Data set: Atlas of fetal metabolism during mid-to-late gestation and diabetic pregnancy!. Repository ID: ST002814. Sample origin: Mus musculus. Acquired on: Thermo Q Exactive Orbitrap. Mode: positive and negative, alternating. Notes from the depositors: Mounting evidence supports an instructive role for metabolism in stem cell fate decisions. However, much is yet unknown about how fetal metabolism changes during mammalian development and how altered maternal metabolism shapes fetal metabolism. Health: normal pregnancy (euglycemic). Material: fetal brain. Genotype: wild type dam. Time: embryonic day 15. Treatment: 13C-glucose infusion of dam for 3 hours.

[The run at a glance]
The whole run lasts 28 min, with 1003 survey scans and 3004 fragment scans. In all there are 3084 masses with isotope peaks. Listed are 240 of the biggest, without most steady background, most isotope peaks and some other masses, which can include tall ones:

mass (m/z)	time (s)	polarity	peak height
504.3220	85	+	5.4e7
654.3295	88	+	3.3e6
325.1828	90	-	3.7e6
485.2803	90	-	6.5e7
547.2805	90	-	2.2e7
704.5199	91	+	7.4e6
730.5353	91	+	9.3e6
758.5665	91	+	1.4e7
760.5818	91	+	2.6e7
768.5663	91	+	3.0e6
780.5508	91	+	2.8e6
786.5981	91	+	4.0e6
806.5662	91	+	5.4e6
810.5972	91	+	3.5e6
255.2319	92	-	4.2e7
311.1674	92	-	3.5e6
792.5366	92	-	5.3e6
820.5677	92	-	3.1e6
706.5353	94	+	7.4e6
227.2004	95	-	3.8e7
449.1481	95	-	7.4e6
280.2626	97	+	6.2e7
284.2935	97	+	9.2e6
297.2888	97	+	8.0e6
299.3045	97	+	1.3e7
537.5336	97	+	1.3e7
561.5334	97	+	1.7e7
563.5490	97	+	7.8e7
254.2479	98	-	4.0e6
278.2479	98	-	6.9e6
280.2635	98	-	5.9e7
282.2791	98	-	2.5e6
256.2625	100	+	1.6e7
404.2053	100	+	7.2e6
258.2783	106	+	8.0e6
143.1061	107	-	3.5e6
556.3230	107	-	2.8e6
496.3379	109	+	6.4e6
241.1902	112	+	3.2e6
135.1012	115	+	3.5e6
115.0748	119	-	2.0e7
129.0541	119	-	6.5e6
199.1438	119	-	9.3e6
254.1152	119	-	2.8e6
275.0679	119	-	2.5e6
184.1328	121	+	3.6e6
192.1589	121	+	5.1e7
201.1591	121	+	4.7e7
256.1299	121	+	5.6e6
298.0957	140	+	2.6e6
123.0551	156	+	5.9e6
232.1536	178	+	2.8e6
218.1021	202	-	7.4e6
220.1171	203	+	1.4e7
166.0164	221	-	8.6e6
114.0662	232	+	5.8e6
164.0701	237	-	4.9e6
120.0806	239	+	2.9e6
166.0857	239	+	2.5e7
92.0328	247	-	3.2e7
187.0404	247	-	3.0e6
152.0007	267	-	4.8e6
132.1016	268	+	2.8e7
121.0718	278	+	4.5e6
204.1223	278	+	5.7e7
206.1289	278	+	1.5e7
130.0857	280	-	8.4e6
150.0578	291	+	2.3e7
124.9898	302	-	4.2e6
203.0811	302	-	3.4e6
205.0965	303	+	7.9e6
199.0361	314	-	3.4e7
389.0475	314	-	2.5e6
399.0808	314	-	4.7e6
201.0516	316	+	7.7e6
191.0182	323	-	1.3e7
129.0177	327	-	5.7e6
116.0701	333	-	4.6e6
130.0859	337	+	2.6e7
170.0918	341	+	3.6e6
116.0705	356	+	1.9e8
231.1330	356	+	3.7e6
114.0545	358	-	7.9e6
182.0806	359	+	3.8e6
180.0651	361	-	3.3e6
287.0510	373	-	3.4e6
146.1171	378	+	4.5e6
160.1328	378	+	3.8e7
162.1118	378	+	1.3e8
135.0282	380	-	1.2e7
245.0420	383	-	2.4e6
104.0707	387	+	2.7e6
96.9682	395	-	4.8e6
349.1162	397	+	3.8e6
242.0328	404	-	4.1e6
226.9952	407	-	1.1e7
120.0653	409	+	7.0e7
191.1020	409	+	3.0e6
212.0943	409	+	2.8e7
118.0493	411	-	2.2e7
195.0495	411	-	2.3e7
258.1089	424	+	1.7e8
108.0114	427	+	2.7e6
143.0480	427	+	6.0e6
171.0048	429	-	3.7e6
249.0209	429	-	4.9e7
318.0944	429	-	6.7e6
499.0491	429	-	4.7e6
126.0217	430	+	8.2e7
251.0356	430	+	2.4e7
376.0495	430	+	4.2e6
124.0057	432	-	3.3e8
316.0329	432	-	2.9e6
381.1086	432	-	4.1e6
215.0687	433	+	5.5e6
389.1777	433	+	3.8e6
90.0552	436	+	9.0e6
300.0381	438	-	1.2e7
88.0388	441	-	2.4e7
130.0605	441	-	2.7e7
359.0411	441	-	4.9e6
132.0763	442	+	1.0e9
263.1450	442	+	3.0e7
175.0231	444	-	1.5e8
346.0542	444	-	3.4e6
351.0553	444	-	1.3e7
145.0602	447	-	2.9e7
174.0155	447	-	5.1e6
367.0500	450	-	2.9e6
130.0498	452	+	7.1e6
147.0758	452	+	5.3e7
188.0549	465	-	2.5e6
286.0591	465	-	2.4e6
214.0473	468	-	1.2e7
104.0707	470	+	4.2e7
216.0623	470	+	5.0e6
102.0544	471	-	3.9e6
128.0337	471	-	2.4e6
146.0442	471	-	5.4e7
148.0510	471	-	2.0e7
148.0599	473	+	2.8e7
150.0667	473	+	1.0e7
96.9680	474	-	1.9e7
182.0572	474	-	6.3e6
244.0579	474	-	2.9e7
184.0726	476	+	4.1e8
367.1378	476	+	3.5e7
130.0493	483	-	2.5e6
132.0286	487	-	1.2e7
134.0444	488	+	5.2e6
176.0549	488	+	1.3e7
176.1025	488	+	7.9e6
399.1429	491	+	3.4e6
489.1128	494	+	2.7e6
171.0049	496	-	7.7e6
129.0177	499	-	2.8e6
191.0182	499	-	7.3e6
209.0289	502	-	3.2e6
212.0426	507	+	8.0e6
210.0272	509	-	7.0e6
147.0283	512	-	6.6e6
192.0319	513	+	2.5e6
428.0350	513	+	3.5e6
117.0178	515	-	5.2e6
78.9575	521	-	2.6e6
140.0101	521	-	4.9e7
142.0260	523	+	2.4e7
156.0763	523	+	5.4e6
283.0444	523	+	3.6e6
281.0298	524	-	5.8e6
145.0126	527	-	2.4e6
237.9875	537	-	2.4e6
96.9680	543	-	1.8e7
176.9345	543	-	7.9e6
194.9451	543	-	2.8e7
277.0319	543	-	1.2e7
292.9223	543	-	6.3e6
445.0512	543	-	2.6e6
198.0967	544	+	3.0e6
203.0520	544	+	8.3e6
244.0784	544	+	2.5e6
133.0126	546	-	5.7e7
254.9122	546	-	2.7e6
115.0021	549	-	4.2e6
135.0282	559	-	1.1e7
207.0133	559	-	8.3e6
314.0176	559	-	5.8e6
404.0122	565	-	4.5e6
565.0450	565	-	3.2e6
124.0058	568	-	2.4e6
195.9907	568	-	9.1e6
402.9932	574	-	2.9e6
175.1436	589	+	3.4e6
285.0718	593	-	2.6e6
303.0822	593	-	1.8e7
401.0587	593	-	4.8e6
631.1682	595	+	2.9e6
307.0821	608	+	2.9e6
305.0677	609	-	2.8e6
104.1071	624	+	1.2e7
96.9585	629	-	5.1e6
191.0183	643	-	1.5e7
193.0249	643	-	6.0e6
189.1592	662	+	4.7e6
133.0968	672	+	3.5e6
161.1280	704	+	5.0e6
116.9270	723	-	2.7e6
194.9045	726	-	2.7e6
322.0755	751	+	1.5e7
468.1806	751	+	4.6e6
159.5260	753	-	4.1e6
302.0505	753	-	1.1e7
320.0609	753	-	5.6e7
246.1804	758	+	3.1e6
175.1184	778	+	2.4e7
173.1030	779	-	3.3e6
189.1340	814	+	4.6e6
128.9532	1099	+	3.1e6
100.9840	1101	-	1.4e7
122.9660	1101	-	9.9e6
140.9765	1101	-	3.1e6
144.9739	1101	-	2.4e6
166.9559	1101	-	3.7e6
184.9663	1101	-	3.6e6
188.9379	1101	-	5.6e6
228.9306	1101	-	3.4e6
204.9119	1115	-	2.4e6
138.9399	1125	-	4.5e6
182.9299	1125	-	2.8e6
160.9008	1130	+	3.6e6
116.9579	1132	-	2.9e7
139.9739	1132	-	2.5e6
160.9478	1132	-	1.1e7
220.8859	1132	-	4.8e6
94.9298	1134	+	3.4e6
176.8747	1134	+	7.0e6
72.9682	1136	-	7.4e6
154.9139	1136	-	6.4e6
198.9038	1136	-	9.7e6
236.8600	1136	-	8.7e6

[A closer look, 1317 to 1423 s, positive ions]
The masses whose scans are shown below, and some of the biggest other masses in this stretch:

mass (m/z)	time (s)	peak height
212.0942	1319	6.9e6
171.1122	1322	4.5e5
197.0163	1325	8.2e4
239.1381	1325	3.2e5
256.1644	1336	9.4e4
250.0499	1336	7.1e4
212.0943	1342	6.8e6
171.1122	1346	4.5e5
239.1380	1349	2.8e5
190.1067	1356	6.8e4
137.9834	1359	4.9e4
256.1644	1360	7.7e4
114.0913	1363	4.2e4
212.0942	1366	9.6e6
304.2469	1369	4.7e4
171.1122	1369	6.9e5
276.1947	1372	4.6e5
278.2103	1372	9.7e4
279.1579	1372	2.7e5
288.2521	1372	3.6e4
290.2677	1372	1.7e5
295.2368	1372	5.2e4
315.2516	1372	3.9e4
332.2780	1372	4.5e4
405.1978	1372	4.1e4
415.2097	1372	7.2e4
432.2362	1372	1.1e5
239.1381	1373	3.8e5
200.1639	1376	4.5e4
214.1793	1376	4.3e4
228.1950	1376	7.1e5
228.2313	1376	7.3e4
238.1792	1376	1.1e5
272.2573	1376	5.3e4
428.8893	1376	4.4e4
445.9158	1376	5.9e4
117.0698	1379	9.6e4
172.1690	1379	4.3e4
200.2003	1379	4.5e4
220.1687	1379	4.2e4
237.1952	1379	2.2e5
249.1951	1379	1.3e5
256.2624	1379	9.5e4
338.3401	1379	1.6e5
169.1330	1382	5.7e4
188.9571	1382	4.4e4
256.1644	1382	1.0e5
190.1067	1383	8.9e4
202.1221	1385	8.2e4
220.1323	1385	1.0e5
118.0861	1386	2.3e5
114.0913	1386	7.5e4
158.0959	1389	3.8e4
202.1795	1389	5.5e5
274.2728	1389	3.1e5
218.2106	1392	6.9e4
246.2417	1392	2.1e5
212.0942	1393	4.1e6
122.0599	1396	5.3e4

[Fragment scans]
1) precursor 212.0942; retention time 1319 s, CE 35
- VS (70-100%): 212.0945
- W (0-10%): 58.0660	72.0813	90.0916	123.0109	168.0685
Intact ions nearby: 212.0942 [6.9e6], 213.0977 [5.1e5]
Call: Fragment formulas: 168.0685 C5H14NO3S+, 123.0109 C3H7O3S+, 90.0916 C4H12NO+, 72.0813 C4H10N+. Composition C7H18NO4S+; not identified further. Class: Organic sulfonic acids and derivatives.

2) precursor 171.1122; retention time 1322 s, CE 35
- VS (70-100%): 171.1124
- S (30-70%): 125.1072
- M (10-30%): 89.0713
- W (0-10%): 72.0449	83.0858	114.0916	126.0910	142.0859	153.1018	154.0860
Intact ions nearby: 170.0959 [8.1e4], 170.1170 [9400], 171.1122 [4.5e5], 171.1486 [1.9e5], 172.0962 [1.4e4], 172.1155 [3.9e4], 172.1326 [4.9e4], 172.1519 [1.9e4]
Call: Composition C8H15N2O2+; not identified further.
Possible structures for C8H14N2O2 [M+H]+ (probability):
- 1,5-diazecane-2,6-dione, O=C1CCCCNC(=O)CCN1: 10%
- other: 90%

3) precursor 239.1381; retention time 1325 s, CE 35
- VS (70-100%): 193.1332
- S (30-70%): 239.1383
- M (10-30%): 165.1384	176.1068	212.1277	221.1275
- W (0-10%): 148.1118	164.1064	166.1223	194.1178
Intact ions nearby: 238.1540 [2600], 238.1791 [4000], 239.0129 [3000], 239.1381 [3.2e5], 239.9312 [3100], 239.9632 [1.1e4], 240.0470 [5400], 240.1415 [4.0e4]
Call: Composition C12H19N2O3+; not identified further. Class: Carboxylic acids and derivatives.
Possible structures for C12H18N2O3 [M+H]+ (probability):
- O=C(O)C1C2CNCC(C2)C2CCCC(=O)N21: 4%
- 2-amino-6-(2-formyl-5-methylpyrrol-1-yl)hexanoic acid, Cc1ccc(C=O)n1CCCCC(N)C(=O)O (in silico): 4%
- O=C(O)C1CC2(CN1)CC1(CCCC1)NC2=O: 3%
- other: 89%

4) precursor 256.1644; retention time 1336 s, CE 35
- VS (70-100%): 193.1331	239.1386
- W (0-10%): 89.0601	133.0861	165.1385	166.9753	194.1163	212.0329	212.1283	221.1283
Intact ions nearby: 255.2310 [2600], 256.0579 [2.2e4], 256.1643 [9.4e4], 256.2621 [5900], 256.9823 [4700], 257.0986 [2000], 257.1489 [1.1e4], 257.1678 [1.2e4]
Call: Likely formula C12H18N2O3 ([M+NH4]+, ion C12H22N3O3+).

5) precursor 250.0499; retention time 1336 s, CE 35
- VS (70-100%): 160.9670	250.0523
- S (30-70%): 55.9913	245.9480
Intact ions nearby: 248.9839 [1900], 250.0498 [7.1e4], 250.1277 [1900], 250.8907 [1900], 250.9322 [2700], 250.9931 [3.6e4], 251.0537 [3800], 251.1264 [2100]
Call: Composition C7H17KNO4S+; not identified further. Another ion of the same compound would help confirm this.

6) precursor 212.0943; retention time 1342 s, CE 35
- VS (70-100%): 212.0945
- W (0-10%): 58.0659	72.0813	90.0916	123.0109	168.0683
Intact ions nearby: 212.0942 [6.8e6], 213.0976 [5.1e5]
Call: Composition C7H18NO4S+; not identified further. Class: Organic sulfonic acids and derivatives.

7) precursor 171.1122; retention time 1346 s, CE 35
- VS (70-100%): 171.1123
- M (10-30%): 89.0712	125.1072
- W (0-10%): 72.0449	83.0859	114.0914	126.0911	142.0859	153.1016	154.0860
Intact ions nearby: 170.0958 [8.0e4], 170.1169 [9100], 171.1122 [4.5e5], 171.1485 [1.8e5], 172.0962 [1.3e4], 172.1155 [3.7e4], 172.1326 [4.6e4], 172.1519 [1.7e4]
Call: Composition C8H15N2O2+; not identified further.
Possible structures for C8H14N2O2 [M+H]+ (probability):
- 1,5-diazecane-2,6-dione, O=C1CCCCNC(=O)CCN1: 10%
- other: 90%

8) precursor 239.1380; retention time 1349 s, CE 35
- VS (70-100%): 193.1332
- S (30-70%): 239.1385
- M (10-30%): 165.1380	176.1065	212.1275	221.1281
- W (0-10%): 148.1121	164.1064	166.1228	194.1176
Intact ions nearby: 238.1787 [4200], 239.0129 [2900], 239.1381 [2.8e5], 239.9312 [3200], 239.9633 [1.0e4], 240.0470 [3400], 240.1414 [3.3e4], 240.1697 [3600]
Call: Composition C12H19N2O3+; not identified further. Class: Carboxylic acids and derivatives.
Possible structures for C12H18N2O3 [M+H]+ (probability):
- O=C(O)C1C2CNCC(C2)C2CCCC(=O)N21: 4%
- 2-amino-6-(2-formyl-5-methylpyrrol-1-yl)hexanoic acid, Cc1ccc(C=O)n1CCCCC(N)C(=O)O (in silico): 4%
- O=C(O)C1CC2(CN1)CC1(CCCC1)NC2=O: 3%
- other: 89%

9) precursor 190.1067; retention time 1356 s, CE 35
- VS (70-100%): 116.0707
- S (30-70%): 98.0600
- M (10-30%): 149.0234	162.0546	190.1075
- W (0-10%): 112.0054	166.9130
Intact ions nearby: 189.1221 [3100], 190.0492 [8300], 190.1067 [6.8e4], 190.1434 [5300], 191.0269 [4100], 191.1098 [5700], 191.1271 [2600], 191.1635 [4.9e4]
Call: Assigned ions: 116.0707 C5H10NO2+, 98.0600 C5H8NO+. Composition C8H16NO4+; not identified further. Class: Carboxylic acids and derivatives.

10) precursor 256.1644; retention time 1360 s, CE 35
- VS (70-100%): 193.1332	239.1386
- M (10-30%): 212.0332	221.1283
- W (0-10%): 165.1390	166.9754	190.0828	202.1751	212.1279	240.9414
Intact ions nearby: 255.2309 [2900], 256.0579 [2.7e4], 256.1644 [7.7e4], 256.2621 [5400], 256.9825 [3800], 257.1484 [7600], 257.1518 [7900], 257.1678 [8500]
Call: Peaks explained: 239.1386 C12H19N2O3+, 221.1283 C12H17N2O2+, 212.1279 C11H18NO3+, 193.1332 C11H17N2O+. Likely formula C12H18N2O3 ([M+NH4]+, ion C12H22N3O3+).

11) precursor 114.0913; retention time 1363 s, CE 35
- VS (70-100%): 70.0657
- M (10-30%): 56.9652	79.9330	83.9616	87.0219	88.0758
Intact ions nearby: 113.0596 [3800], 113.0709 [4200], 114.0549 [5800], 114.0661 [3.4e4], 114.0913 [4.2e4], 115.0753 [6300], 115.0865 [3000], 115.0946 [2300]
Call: Composition C6H12NO+; not identified further.

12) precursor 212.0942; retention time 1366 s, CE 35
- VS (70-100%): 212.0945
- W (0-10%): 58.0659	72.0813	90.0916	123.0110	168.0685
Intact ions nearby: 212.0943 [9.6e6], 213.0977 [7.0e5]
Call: Composition C7H18NO4S+; not identified further. Class: Organic sulfonic acids and derivatives.

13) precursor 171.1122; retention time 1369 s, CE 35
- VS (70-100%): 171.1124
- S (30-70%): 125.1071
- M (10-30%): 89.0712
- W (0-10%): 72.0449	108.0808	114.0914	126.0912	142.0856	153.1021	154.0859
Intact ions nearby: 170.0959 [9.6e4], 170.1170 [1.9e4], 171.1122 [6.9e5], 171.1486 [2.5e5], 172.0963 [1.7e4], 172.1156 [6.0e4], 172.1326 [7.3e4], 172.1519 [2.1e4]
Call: Composition C8H15N2O2+; not identified further.
Possible structures for C8H14N2O2 [M+H]+ (probability):
- 1,5-diazecane-2,6-dione, O=C1CCCCNC(=O)CCN1: 10%
- other: 90%

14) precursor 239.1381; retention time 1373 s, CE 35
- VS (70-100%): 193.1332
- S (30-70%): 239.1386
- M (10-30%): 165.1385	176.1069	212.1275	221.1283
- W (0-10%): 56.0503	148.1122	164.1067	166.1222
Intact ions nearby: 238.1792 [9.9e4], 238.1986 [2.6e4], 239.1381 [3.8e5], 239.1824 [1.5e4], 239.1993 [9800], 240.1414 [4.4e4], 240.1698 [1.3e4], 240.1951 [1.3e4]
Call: Fragment formulas: 212.1275 C11H18NO3+, 193.1332 C11H17N2O+, 165.1385 C10H17N2+. Composition C12H19N2O3+; not identified further. Class: Carboxylic acids and derivatives.
Possible structures for C12H18N2O3 [M+H]+ (probability):
- O=C(O)C1C2CNCC(C2)C2CCCC(=O)N21: 4%
- 2-amino-6-(2-formyl-5-methylpyrrol-1-yl)hexanoic acid, Cc1ccc(C=O)n1CCCCC(N)C(=O)O (in silico): 4%
- O=C(O)C1CC2(CN1)CC1(CCCC1)NC2=O: 3%
- other: 89%

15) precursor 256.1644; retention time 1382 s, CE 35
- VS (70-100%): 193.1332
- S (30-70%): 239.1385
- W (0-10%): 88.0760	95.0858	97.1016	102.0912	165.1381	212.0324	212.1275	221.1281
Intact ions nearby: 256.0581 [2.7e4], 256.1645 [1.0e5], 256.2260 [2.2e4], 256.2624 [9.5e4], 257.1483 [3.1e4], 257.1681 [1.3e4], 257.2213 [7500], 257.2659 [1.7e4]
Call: Likely formula C12H18N2O3 ([M+NH4]+, ion C12H22N3O3+).

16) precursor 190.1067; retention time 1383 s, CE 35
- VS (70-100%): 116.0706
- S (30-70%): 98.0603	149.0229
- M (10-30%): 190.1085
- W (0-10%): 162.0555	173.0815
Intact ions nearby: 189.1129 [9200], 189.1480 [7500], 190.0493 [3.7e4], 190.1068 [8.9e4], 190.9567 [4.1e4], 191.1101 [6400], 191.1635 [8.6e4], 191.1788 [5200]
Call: Composition C8H16NO4+; not identified further. Class: Carboxylic acids and derivatives.

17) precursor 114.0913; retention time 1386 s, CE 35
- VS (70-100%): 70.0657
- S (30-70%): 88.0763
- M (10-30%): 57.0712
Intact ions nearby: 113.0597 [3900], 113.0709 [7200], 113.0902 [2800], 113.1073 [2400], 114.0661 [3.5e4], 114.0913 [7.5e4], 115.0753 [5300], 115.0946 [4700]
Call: Assigned ions: 88.0763 C4H10NO+, 70.0657 C4H8N+. Composition C6H12NO+; not identified further.
Possible structures for C6H11NO [M+H]+ (probability):
- 2,4,5-trimethyl-2,5-dihydro-1,3-oxazole, CC1=NC(C)OC1C: 26%
- other: 74%

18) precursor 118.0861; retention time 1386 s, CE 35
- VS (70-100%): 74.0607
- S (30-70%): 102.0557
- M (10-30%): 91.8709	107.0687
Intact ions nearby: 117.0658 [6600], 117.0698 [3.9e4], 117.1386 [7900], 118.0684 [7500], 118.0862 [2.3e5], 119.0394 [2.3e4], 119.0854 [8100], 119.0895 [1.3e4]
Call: Composition C5H12NO2+; not identified further.

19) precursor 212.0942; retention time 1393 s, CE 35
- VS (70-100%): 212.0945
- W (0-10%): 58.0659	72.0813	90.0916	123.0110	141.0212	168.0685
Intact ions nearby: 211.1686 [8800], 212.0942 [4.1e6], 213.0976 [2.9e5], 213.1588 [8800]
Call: Assigned product ions: 168.0685 C5H14NO3S+, 123.0110 C3H7O3S+, 90.0916 C4H12NO+, 72.0813 C4H10N+. Composition C7H18NO4S+; not identified further. Class: Organic sulfonic acids and derivatives.

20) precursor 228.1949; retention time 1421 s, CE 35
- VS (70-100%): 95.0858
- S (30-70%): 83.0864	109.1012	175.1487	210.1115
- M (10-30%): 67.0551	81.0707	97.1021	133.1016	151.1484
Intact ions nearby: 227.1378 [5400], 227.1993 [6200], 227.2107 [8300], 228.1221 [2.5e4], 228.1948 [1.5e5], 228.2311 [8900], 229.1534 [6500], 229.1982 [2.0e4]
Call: Composition C13H26NO2+; not identified further.

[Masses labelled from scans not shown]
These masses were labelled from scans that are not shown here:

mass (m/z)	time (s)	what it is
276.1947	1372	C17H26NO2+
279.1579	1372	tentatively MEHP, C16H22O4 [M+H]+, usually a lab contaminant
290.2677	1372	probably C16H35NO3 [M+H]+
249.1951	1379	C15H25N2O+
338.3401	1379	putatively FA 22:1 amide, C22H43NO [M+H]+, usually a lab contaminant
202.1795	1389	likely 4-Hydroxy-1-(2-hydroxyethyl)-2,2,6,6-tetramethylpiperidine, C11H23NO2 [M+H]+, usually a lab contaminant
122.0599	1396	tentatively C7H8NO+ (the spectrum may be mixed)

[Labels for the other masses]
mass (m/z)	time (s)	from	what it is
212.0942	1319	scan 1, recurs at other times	C7H18NO4S+ (perhaps background, or a peak's tail)
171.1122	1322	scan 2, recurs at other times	C8H15N2O2+ (perhaps background, or a peak's tail)
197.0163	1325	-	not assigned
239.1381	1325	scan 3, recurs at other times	C12H19N2O3+ (perhaps background, or a peak's tail)
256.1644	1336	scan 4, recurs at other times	probably C12H18N2O3 [M+NH4]+ (perhaps background, or a peak's tail)
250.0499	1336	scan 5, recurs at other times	probably C7H17KNO4S+ (perhaps background, or a peak's tail)
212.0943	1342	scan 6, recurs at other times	C7H18NO4S+ (perhaps background, or a peak's tail)
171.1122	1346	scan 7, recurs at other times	C8H15N2O2+ (perhaps background, or a peak's tail)
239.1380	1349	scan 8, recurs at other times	C12H19N2O3+ (perhaps background, or a peak's tail)
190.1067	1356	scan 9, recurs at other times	C8H16NO4+ (perhaps background, or a peak's tail)
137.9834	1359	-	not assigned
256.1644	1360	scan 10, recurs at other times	probably C12H18N2O3 [M+NH4]+ (perhaps background, or a peak's tail)
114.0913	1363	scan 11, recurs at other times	C6H12NO+ (perhaps background, or a peak's tail)
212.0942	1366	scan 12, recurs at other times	C7H18NO4S+ (perhaps background, or a peak's tail)
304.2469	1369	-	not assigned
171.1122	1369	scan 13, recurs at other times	C8H15N2O2+ (perhaps background, or a peak's tail)
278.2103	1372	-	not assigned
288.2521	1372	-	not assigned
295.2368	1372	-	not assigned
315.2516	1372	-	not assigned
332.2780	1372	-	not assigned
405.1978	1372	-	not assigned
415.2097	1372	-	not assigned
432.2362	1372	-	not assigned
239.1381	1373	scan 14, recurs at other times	C12H19N2O3+ (perhaps background, or a peak's tail)
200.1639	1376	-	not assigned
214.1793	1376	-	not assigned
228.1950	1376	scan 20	C13H26NO2+
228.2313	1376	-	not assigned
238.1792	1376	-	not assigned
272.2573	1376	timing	probably [M+H-H2O]+ of the molecule that gives 290.2677 (C16H35NO3)
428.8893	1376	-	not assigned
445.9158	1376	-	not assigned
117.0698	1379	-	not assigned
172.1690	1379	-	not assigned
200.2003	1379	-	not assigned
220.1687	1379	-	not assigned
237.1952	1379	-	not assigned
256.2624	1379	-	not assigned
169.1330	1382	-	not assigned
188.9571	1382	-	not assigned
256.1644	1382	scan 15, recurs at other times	probably C12H18N2O3 [M+NH4]+ (perhaps background, or a peak's tail)
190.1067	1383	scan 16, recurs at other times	C8H16NO4+ (perhaps background, or a peak's tail)
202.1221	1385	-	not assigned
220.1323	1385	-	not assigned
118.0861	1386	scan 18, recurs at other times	C5H12NO2+ (perhaps background, or a peak's tail)
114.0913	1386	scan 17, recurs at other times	C6H12NO+ (perhaps background, or a peak's tail)
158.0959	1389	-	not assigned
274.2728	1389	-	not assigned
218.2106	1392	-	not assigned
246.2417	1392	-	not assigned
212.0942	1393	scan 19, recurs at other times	C7H18NO4S+ (perhaps background, or a peak's tail)

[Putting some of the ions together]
- At 1372 s, 2 masses probably come from one molecule, C16H35NO3: 290.2677 [M+H]+ and 272.2573 [M+H-H2O]+.